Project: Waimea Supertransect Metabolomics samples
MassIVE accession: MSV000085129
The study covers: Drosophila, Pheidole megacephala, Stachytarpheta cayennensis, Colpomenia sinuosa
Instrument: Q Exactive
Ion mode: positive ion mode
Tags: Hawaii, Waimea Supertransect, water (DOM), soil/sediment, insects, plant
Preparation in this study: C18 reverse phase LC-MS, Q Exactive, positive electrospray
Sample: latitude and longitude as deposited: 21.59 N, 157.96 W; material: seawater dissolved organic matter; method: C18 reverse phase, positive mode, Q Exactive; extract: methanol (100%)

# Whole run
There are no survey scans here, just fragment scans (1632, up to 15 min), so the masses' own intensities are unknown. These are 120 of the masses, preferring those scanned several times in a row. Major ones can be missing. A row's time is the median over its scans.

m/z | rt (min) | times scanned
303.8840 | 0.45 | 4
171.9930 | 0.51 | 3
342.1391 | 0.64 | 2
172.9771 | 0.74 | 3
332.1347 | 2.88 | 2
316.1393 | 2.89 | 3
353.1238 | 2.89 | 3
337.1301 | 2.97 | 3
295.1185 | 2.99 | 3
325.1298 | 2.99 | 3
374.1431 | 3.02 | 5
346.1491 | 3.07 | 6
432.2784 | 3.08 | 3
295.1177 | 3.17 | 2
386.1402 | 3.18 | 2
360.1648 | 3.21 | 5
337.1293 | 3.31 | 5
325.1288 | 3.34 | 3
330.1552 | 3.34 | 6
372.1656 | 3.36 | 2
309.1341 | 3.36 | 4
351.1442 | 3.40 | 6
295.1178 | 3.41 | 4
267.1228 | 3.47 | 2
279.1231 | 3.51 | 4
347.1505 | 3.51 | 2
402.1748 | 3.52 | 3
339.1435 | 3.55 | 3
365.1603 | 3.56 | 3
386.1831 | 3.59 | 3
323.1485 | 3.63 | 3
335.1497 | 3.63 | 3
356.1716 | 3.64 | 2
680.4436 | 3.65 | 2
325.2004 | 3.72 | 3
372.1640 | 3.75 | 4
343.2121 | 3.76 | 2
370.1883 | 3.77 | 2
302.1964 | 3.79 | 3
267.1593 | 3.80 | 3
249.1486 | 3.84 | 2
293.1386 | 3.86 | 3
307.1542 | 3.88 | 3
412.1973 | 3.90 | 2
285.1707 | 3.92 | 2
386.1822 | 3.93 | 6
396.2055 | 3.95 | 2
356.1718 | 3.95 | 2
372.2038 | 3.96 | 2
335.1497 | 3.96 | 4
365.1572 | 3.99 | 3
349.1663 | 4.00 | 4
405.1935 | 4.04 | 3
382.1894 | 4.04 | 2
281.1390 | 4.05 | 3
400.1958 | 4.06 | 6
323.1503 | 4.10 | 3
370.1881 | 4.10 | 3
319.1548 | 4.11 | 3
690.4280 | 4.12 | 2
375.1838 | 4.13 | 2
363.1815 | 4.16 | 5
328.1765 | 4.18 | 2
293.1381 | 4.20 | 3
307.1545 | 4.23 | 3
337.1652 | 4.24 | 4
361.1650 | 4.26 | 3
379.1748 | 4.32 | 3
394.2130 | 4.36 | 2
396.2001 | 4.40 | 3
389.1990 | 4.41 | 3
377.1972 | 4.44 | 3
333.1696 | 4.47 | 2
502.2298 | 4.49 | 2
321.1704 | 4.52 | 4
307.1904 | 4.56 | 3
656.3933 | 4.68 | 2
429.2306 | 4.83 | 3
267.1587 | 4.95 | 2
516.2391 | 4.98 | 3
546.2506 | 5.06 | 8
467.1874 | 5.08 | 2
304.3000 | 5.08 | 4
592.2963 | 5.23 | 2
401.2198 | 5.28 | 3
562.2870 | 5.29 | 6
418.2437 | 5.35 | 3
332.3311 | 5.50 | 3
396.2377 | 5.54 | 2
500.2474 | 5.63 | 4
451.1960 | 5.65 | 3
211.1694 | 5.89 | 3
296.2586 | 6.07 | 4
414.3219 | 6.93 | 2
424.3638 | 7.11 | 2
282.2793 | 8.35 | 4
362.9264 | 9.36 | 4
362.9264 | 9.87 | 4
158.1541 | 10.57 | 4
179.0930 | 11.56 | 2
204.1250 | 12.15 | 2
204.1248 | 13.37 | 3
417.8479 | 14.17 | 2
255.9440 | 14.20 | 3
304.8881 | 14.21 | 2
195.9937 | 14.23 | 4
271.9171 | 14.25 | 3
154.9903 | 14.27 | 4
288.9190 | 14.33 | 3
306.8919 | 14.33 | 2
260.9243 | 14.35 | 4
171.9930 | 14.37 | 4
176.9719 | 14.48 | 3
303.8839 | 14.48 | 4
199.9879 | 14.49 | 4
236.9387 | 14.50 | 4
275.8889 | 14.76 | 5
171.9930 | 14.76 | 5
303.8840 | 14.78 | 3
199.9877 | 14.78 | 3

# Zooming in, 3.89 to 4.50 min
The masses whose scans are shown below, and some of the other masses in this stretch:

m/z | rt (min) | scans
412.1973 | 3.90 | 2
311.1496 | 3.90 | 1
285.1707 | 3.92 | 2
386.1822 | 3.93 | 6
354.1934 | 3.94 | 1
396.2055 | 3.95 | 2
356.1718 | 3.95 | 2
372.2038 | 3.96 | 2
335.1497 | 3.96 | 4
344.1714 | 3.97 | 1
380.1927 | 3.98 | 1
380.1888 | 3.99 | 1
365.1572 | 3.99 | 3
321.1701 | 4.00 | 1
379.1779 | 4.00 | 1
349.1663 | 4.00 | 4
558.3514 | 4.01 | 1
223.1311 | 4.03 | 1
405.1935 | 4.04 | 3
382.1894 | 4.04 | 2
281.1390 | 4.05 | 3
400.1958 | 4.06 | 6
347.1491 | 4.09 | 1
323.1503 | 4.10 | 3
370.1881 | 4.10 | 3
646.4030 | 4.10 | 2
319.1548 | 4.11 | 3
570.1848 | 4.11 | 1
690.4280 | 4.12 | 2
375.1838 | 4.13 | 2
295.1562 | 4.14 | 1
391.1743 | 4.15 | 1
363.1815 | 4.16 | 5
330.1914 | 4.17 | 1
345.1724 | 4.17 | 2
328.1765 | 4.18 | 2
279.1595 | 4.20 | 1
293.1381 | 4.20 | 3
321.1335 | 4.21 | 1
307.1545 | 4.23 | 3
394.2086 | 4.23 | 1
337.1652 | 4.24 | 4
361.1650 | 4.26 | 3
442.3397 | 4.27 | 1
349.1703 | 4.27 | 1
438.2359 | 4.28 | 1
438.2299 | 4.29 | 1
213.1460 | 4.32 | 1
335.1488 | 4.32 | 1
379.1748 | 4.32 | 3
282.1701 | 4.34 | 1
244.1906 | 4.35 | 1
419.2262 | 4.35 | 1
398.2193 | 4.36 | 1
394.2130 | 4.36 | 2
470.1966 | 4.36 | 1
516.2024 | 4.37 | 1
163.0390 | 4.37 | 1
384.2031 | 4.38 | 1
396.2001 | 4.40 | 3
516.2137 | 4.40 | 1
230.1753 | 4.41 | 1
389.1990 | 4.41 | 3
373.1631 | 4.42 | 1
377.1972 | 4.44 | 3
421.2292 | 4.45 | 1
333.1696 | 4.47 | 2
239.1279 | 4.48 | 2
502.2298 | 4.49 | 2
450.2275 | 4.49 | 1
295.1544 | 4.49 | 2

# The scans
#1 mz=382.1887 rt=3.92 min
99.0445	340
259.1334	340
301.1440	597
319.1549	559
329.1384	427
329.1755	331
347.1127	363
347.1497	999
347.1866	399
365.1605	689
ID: Reads as metal adduct ion.

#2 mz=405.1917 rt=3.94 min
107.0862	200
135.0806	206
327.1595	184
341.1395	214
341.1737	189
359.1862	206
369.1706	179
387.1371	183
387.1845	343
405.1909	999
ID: Ion C22H29O7+, likely [M+H]+ of C22H28O7; structure open.
Assigned peaks:
  m/z 107.0862 C8H11+
  m/z 135.0806 C9H11O+
  m/z 327.1595 C20H23O4+ (loss of C2H6O3)
  m/z 341.1395 C20H21O5+
  m/z 359.1862 C21H27O5+ (loss of CH2O2)
  m/z 369.1706 C22H25O5+ (loss of 2 H2O)
  m/z 405.1909 C22H29O7+ (precursor)

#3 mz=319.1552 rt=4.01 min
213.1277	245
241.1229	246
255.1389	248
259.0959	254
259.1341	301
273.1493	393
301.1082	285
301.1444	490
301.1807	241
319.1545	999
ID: The ion is C18H23O5+.
Assigned peaks:
  m/z 213.1277 C15H17O+
  m/z 241.1229 C16H17O2+ (loss of C2H6O3)
  m/z 255.1389 C17H19O2+ (loss of CH2O2 + H2O)
  m/z 259.1341 C16H19O3+ (loss of C2H4O2)
  m/z 273.1493 C17H21O3+ (loss of CH2O2)
  m/z 301.1444 C18H21O4+ (loss of H2O)
  m/z 319.1545 C18H23O5+ (precursor)

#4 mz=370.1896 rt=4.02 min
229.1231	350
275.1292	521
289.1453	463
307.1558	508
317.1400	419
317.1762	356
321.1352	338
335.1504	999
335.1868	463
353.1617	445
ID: Likely calcium adduct ion: CaC17H32NO5+.

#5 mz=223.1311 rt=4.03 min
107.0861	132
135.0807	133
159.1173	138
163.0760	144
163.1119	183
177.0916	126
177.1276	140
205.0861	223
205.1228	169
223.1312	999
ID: Tentative composition C11H20NaO3+. The call may need more than this one scan.
Assigned peaks:
  m/z 107.0861 C8H11+
  m/z 135.0807 C9H11O+
  m/z 163.1119 C11H15O+
  m/z 223.1312 C11H20NaO3+ (precursor)

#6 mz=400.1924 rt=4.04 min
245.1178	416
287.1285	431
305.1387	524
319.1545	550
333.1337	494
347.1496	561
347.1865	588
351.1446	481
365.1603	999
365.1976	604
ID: Reads as metal adduct ion.

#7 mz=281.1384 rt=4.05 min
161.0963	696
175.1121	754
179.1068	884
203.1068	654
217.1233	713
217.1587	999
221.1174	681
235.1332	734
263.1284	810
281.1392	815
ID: The ion is C15H21O5+.
Assigned peaks:
  m/z 161.0963 C11H13O+
  m/z 175.1121 C12H15O+
  m/z 179.1068 C11H15O2+
  m/z 203.1068 C13H15O2+ (loss of C2H6O3)
  m/z 217.1233 C14H17O2+ (loss of CH2O2 + H2O)
  m/z 221.1174 C13H17O3+ (loss of C2H4O2)
  m/z 235.1332 C14H19O3+ (loss of CH2O2)
  m/z 263.1284 C15H19O4+ (loss of H2O)
  m/z 281.1392 C15H21O5+ (precursor)

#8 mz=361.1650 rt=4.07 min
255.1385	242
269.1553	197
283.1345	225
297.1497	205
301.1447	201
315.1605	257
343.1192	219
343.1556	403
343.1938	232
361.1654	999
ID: Tentative composition C20H25O6+.
Assigned peaks:
  m/z 255.1385 C17H19O2+
  m/z 269.1553 C18H21O2+ (loss of C2H4O4)
  m/z 283.1345 C18H19O3+ (loss of C2H6O3)
  m/z 297.1497 C19H21O3+ (loss of CH2O2 + H2O)
  m/z 301.1447 C18H21O4+ (loss of C2H4O2)
  m/z 315.1605 C19H23O4+ (loss of CH2O2)
  m/z 343.1556 C20H23O5+ (loss of H2O)
  m/z 361.1654 C20H25O6+ (precursor)

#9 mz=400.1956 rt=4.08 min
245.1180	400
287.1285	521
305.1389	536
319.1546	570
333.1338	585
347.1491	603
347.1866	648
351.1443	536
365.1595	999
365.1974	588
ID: Ion C19H30NO8+, likely [M+NH4]+ of C19H26O8; structure open.
Assigned peaks:
  m/z 287.1285 C17H19O4+
  m/z 305.1389 C17H21O5+
  m/z 319.1546 C18H23O5+
  m/z 333.1338 C18H21O6+
  m/z 347.1491 C19H23O6+ (loss of 2 H2O + NH3)
  m/z 351.1443 C18H23O7+
  m/z 365.1595 C19H25O7+ (loss of H2O + NH3)

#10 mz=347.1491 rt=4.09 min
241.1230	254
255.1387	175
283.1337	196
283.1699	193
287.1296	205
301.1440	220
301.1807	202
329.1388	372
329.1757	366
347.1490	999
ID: The ion is C19H23O6+.
Assigned peaks:
  m/z 241.1230 C16H17O2+
  m/z 255.1387 C17H19O2+ (loss of C2H4O4)
  m/z 283.1337 C18H19O3+ (loss of CH2O2 + H2O)
  m/z 287.1296 C17H19O4+ (loss of C2H4O2)
  m/z 301.1440 C18H21O4+ (loss of CH2O2)
  m/z 329.1388 C19H21O5+ (loss of H2O)
  m/z 347.1490 C19H23O6+ (precursor)

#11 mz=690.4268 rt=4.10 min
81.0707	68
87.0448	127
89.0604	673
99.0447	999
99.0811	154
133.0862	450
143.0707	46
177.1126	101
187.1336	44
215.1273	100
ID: Ion C31H64NO15+, likely [M+NH4]+ of C31H60O15; structure open.
Assigned peaks:
  m/z 81.0707 C6H9+
  m/z 87.0448 C4H7O2+
  m/z 89.0604 C4H9O2+
  m/z 99.0447 C5H7O2+
  m/z 99.0811 C6H11O+
  m/z 133.0862 C6H13O3+
  m/z 143.0707 C7H11O3+
  m/z 177.1126 C8H17O4+
  m/z 187.1336 C10H19O3+
Possible structures for C31H60O15 [M+NH4]+ (probability):
  C#CCOCCOCCOCCOCCOCCOCCOCCOCCOCCOCCOCCOCCOCCOCCO 19%
  C=CC(=O)OCCOCCOCCOCCOCCOCCOCCOCCOCCOCCOCCOCCOCCOCC 6%
  other 75%

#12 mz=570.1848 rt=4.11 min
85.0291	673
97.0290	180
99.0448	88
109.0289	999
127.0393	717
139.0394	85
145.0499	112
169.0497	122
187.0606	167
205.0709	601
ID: Ion C25H32NO14+, likely [M+NH4]+ of C25H28O14; structure open.
Assigned peaks:
  m/z 85.0291 C4H5O2+
  m/z 97.0290 C5H5O2+
  m/z 99.0448 C5H7O2+
  m/z 109.0289 C6H5O2+
  m/z 127.0393 C6H7O3+
  m/z 139.0394 C7H7O3+
  m/z 145.0499 C6H9O4+
  m/z 169.0497 C8H9O4+
  m/z 187.0606 C8H11O5+
  m/z 205.0709 C8H13O6+

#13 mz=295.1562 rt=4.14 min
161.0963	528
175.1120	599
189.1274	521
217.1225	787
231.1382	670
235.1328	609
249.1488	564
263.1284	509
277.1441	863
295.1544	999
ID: Ion C16H23O5+, likely [M+H]+ of C16H22O5; structure open.
Assigned peaks:
  m/z 161.0963 C11H13O+
  m/z 175.1120 C12H15O+
  m/z 189.1274 C13H17O+
  m/z 217.1225 C14H17O2+ (loss of C2H6O3)
  m/z 231.1382 C15H19O2+ (loss of CH2O2 + H2O)
  m/z 235.1328 C14H19O3+ (loss of C2H4O2)
  m/z 249.1488 C15H21O3+ (loss of CH2O2)
  m/z 263.1284 C15H19O4+ (loss of CH4O)
  m/z 277.1441 C16H21O4+ (loss of H2O)
  m/z 295.1544 C16H23O5+ (precursor)

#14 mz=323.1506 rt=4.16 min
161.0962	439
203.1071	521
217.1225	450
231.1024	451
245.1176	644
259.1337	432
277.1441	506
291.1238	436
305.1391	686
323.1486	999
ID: Ion C17H23O6+, likely [M+H]+ of C17H22O6; structure open.
Assigned peaks:
  m/z 161.0962 C11H13O+
  m/z 203.1071 C13H15O2+
  m/z 217.1225 C14H17O2+
  m/z 231.1024 C14H15O3+ (loss of C3H8O3)
  m/z 245.1176 C15H17O3+ (loss of C2H6O3)
  m/z 259.1337 C16H19O3+ (loss of CH2O2 + H2O)
  m/z 277.1441 C16H21O4+ (loss of CH2O2)
  m/z 291.1238 C16H19O5+ (loss of CH4O)
  m/z 305.1391 C17H21O5+ (loss of H2O)
  m/z 323.1486 C17H23O6+ (precursor)

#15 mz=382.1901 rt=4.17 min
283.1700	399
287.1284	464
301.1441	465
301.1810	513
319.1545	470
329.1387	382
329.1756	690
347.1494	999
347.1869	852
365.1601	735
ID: Likely calcium adduct ion: CaC18H32NO5+.

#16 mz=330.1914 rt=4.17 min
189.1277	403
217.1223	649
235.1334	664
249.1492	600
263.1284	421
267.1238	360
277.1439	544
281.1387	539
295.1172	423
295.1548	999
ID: Ion C16H28NO6+, likely [M+NH4]+ of C16H24O6; structure open.
Assigned peaks:
  m/z 189.1277 C13H17O+
  m/z 217.1223 C14H17O2+
  m/z 235.1334 C14H19O3+
  m/z 249.1492 C15H21O3+
  m/z 263.1284 C15H19O4+
  m/z 267.1238 C14H19O5+
  m/z 277.1439 C16H21O4+ (loss of 2 H2O + NH3)
  m/z 281.1387 C15H21O5+
  m/z 295.1548 C16H23O5+ (loss of H2O + NH3)

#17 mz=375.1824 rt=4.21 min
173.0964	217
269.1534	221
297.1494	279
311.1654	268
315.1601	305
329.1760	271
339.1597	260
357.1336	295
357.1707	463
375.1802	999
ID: The ion is C21H27O6+.
Assigned peaks:
  m/z 173.0964 C12H13O+
  m/z 269.1534 C18H21O2+
  m/z 297.1494 C19H21O3+ (loss of C2H6O3)
  m/z 311.1654 C20H23O3+ (loss of CH2O2 + H2O)
  m/z 315.1601 C19H23O4+ (loss of C2H4O2)
  m/z 329.1760 C20H25O4+ (loss of CH2O2)
  m/z 339.1597 C21H23O4+ (loss of 2 H2O)
  m/z 357.1707 C21H25O5+ (loss of H2O)
  m/z 375.1802 C21H27O6+ (precursor)

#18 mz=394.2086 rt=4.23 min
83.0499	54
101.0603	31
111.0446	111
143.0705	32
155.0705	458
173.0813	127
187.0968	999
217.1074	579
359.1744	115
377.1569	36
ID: Ion C17H32NO9+, likely [M+NH4]+ of C17H28O9; structure open.
Assigned peaks:
  m/z 83.0499 C5H7O+
  m/z 111.0446 C6H7O2+
  m/z 155.0705 C8H11O3+
  m/z 173.0813 C8H13O4+
  m/z 187.0968 C9H15O4+
  m/z 217.1074 C10H17O5+
Possible structures for C17H28O9 [M+NH4]+ (probability):
  COC(=O)CCCCC(=O)OCCOCCOC(=O)CCCCC(=O)O (in silico) 14%
  other 86%

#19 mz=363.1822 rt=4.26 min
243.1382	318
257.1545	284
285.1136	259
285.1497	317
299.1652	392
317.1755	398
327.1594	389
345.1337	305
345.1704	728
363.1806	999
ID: Tentative composition C20H27O6+.
Assigned peaks:
  m/z 243.1382 C16H19O2+
  m/z 257.1545 C17H21O2+
  m/z 285.1136 C17H17O4+
  m/z 285.1497 C18H21O3+ (loss of C2H6O3)
  m/z 299.1652 C19H23O3+ (loss of CH2O2 + H2O)
  m/z 317.1755 C19H25O4+ (loss of CH2O2)
  m/z 327.1594 C20H23O4+ (loss of 2 H2O)
  m/z 345.1704 C20H25O5+ (loss of H2O)
  m/z 363.1806 C20H27O6+ (precursor)

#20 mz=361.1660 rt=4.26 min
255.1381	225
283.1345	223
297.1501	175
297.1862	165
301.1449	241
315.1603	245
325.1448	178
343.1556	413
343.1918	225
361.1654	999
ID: Ion C20H25O6+, likely [M+H]+ of C20H24O6; structure open.
Assigned peaks:
  m/z 255.1381 C17H19O2+
  m/z 283.1345 C18H19O3+ (loss of C2H6O3)
  m/z 297.1501 C19H21O3+ (loss of CH2O2 + H2O)
  m/z 301.1449 C18H21O4+ (loss of C2H4O2)
  m/z 315.1603 C19H23O4+ (loss of CH2O2)
  m/z 325.1448 C20H21O4+ (loss of 2 H2O)
  m/z 343.1556 C20H23O5+ (loss of H2O)
  m/z 361.1654 C20H25O6+ (precursor)

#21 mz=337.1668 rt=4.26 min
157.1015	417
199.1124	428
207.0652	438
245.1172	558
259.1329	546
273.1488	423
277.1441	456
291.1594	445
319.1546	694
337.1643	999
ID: Ion C18H25O6+, likely [M+H]+ of C18H24O6; structure open.
Assigned peaks:
  m/z 157.1015 C12H13+
  m/z 199.1124 C14H15O+
  m/z 207.0652 C11H11O4+
  m/z 245.1172 C15H17O3+ (loss of C3H8O3)
  m/z 259.1329 C16H19O3+ (loss of C2H6O3)
  m/z 273.1488 C17H21O3+ (loss of CH2O2 + H2O)
  m/z 277.1441 C16H21O4+ (loss of C2H4O2)
  m/z 291.1594 C17H23O4+ (loss of CH2O2)
  m/z 319.1546 C18H23O5+ (loss of H2O)
  m/z 337.1643 C18H25O6+ (precursor)

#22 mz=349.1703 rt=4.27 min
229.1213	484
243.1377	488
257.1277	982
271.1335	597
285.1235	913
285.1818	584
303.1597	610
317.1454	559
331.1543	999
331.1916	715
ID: Likely calcium adduct ion: CaC15H32NO3Cl+.

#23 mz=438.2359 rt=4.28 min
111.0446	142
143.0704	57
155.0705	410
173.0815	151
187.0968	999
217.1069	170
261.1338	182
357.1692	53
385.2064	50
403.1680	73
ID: Ion C19H36NO10+, likely [M+NH4]+ of C19H32O10; structure open.
Assigned peaks:
  m/z 111.0446 C6H7O2+
  m/z 143.0704 C7H11O3+
  m/z 155.0705 C8H11O3+
  m/z 173.0815 C8H13O4+
  m/z 187.0968 C9H15O4+
  m/z 217.1069 C10H17O5+
  m/z 261.1338 C12H21O6+

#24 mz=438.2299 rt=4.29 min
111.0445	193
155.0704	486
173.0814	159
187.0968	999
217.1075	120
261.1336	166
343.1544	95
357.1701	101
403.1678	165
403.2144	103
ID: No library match. Tentative formulas, best first: C26H32NO5+ 0.09.

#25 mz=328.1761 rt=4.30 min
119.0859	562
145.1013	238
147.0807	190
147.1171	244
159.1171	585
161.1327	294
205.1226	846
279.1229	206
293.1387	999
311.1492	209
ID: Ion C16H26NO6+, likely [M+NH4]+ of C16H22O6; structure open.
Assigned peaks:
  m/z 119.0859 C9H11+
  m/z 145.1013 C11H13+
  m/z 147.0807 C10H11O+
  m/z 147.1171 C11H15+
  m/z 159.1171 C12H15+
  m/z 161.1327 C12H17+
  m/z 205.1226 C13H17O2+
  m/z 279.1229 C15H19O5+
  m/z 293.1387 C16H21O5+ (loss of H2O + NH3)
  m/z 311.1492 C16H23O6+ (loss of NH3)

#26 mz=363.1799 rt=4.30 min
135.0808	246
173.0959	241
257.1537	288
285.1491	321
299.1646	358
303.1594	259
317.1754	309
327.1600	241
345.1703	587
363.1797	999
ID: The ion is C20H27O6+.
Assigned peaks:
  m/z 135.0808 C9H11O+
  m/z 173.0959 C12H13O+
  m/z 257.1537 C17H21O2+
  m/z 285.1491 C18H21O3+ (loss of C2H6O3)
  m/z 299.1646 C19H23O3+ (loss of CH2O2 + H2O)
  m/z 303.1594 C18H23O4+ (loss of C2H4O2)
  m/z 317.1754 C19H25O4+ (loss of CH2O2)
  m/z 327.1600 C20H23O4+ (loss of 2 H2O)
  m/z 345.1703 C20H25O5+ (loss of H2O)
  m/z 363.1797 C20H27O6+ (precursor)

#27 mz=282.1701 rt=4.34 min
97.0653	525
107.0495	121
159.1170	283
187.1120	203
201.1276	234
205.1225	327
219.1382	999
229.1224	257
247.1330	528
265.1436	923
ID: Ion C15H24NO4+, likely [M+NH4]+ of C15H20O4; structure open.
Assigned peaks:
  m/z 97.0653 C6H9O+
  m/z 107.0495 C7H7O+
  m/z 159.1170 C12H15+
  m/z 187.1120 C13H15O+
  m/z 201.1276 C14H17O+
  m/z 205.1225 C13H17O2+ (loss of C2H7NO2)
  m/z 219.1382 C14H19O2+ (loss of CH5NO2)
  m/z 229.1224 C15H17O2+ (loss of 2 H2O + NH3)
  m/z 247.1330 C15H19O3+ (loss of H2O + NH3)
  m/z 265.1436 C15H21O4+ (loss of NH3)

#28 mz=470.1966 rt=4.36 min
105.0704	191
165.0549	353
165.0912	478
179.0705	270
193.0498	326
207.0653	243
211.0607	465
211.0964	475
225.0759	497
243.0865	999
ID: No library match. Tentative formulas, best first: C21H32N3O7S+ 0.34. Low-mass fragments fit 105.0704 C8H9+.

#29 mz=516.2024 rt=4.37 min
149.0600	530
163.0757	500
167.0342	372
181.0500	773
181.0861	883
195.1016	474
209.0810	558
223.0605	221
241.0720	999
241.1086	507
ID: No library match. Tentative formulas, best first: C30H30NO7+ 0.64. If right, neutral C30H29NO7, [M+H]+. If C30H30NO7+: assigned ions: 241.1086 C12H17O5+, 241.0720 C11H13O6+, 223.0605 C11H11O5+, 209.0810 C11H13O4+, 195.1016 C11H15O3+, 181.0861 C10H13O3+, 181.0500 C9H9O4+, 167.0342 C8H7O4+, 163.0757 C10H11O2+, 149.0600 C9H9O2+.

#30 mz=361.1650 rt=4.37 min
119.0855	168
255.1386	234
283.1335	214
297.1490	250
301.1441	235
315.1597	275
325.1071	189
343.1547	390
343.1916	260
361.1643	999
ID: Ion C20H25O6+, likely [M+H]+ of C20H24O6; structure open.
Assigned peaks:
  m/z 119.0855 C9H11+
  m/z 255.1386 C17H19O2+
  m/z 283.1335 C18H19O3+ (loss of C2H6O3)
  m/z 297.1490 C19H21O3+ (loss of CH2O2 + H2O)
  m/z 301.1441 C18H21O4+ (loss of C2H4O2)
  m/z 315.1597 C19H23O4+ (loss of CH2O2)
  m/z 343.1547 C20H23O5+ (loss of H2O)
  m/z 361.1643 C20H25O6+ (precursor)

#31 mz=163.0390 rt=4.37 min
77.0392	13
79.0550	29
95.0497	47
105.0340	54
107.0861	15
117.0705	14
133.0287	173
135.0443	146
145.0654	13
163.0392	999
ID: The ion is C9H7O3+.
Assigned peaks:
  m/z 77.0392 C6H5+ (loss of C3H2O3)
  m/z 79.0550 C6H7+ (loss of C3O3)
  m/z 105.0340 C7H5O+ (loss of C2H2O2)
  m/z 133.0287 C8H5O2+ (loss of CH2O)
  m/z 135.0443 C8H7O2+ (loss of CO)
  m/z 163.0392 C9H7O3+ (precursor)

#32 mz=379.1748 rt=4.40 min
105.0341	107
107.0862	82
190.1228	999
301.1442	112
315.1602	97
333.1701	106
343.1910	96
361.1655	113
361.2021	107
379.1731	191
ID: Ion C20H27O7+, likely [M+H]+ of C20H26O7; structure open. Some main peaks are unassigned, so the spectrum may be mixed.

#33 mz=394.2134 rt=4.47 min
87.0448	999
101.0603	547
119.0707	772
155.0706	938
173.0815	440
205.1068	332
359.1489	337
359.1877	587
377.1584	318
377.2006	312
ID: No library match. No confident formula. Low-mass fragments fit 119.0707 C5H11O3+, 101.0603 C5H9O2+, 87.0448 C4H7O2+.

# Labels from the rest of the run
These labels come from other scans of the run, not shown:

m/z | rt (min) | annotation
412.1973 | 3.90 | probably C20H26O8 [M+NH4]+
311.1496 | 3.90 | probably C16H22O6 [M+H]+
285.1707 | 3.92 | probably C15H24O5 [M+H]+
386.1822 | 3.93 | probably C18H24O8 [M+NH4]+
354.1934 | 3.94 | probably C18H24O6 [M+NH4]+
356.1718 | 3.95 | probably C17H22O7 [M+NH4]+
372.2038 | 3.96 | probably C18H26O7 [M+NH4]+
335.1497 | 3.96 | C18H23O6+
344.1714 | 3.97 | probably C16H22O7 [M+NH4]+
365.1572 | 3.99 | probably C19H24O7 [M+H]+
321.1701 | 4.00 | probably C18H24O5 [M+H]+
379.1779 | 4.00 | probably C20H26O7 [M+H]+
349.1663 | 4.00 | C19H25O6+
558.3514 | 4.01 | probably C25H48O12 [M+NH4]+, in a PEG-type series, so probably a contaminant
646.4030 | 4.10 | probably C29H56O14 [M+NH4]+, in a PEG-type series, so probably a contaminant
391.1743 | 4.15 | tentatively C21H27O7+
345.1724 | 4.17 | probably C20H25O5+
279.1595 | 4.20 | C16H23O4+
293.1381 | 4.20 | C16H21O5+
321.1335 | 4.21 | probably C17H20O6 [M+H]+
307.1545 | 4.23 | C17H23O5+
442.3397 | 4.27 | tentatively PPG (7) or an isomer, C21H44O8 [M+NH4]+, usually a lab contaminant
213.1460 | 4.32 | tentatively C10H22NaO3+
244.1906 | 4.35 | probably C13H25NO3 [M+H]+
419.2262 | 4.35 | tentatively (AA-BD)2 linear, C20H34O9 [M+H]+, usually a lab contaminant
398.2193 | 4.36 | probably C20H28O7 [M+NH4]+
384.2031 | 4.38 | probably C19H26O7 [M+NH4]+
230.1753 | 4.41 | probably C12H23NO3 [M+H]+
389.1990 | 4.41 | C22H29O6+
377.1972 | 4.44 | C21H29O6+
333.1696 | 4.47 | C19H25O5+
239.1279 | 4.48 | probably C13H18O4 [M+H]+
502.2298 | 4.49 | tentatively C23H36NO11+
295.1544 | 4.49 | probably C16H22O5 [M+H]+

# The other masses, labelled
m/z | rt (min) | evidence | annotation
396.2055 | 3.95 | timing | probably [M+NH4]+ of the molecule that gives 379.1779 (C20H26O7)
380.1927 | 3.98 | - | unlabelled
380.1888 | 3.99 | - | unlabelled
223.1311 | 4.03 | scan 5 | tentatively C11H20NaO3+
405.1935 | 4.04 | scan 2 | probably C22H28O7 [M+H]+
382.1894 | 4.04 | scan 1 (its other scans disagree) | probably a metal adduct ion
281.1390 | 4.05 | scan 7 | C15H21O5+
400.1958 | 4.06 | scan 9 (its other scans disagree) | probably C19H26O8 [M+NH4]+
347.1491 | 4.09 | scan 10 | C19H23O6+
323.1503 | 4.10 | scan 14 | probably C17H22O6 [M+H]+
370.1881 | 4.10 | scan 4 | probably a calcium adduct ion
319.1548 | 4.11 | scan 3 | C18H23O5+
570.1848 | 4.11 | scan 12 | probably C25H28O14 [M+NH4]+
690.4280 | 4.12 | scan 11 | probably C31H60O15 [M+NH4]+, in a PEG-type series, so probably a contaminant
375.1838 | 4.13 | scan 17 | C21H27O6+
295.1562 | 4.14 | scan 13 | probably C16H22O5 [M+H]+
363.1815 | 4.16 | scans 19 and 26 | tentatively C20H27O6+
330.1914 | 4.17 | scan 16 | probably C16H24O6 [M+NH4]+
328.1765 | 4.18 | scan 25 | probably C16H22O6 [M+NH4]+
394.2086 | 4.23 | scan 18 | probably C17H28O9 [M+NH4]+
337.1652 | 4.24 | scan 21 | probably C18H24O6 [M+H]+
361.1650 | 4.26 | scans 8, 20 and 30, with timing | probably [M+H-H2O]+ of the molecule that gives 379.1748 (C20H26O7)
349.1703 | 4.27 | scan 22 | probably a calcium adduct ion
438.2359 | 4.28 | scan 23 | probably C19H32O10 [M+NH4]+
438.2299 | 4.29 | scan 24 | unlabelled
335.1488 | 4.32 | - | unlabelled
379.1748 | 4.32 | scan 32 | probably C20H26O7 [M+H]+ (the spectrum may be mixed)
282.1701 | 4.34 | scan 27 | probably C15H20O4 [M+NH4]+
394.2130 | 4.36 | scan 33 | unlabelled
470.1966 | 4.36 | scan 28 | unlabelled
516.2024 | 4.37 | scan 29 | unlabelled
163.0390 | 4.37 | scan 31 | C9H7O3+
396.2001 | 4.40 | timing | probably [M+NH4]+ of the molecule that gives 379.1748 (C20H26O7)
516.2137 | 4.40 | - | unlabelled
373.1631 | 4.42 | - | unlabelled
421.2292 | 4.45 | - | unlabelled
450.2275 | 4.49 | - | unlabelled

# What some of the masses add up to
- At 4.00 min, 2 masses probably come from one molecule, C20H26O7: 379.1779 [M+H]+ and 396.2055 [M+NH4]+.
- At 4.32 min, 3 masses probably come from one molecule, C20H26O7: 379.1748 [M+H]+, 396.2001 [M+NH4]+ and 361.1650 [M+H-H2O]+.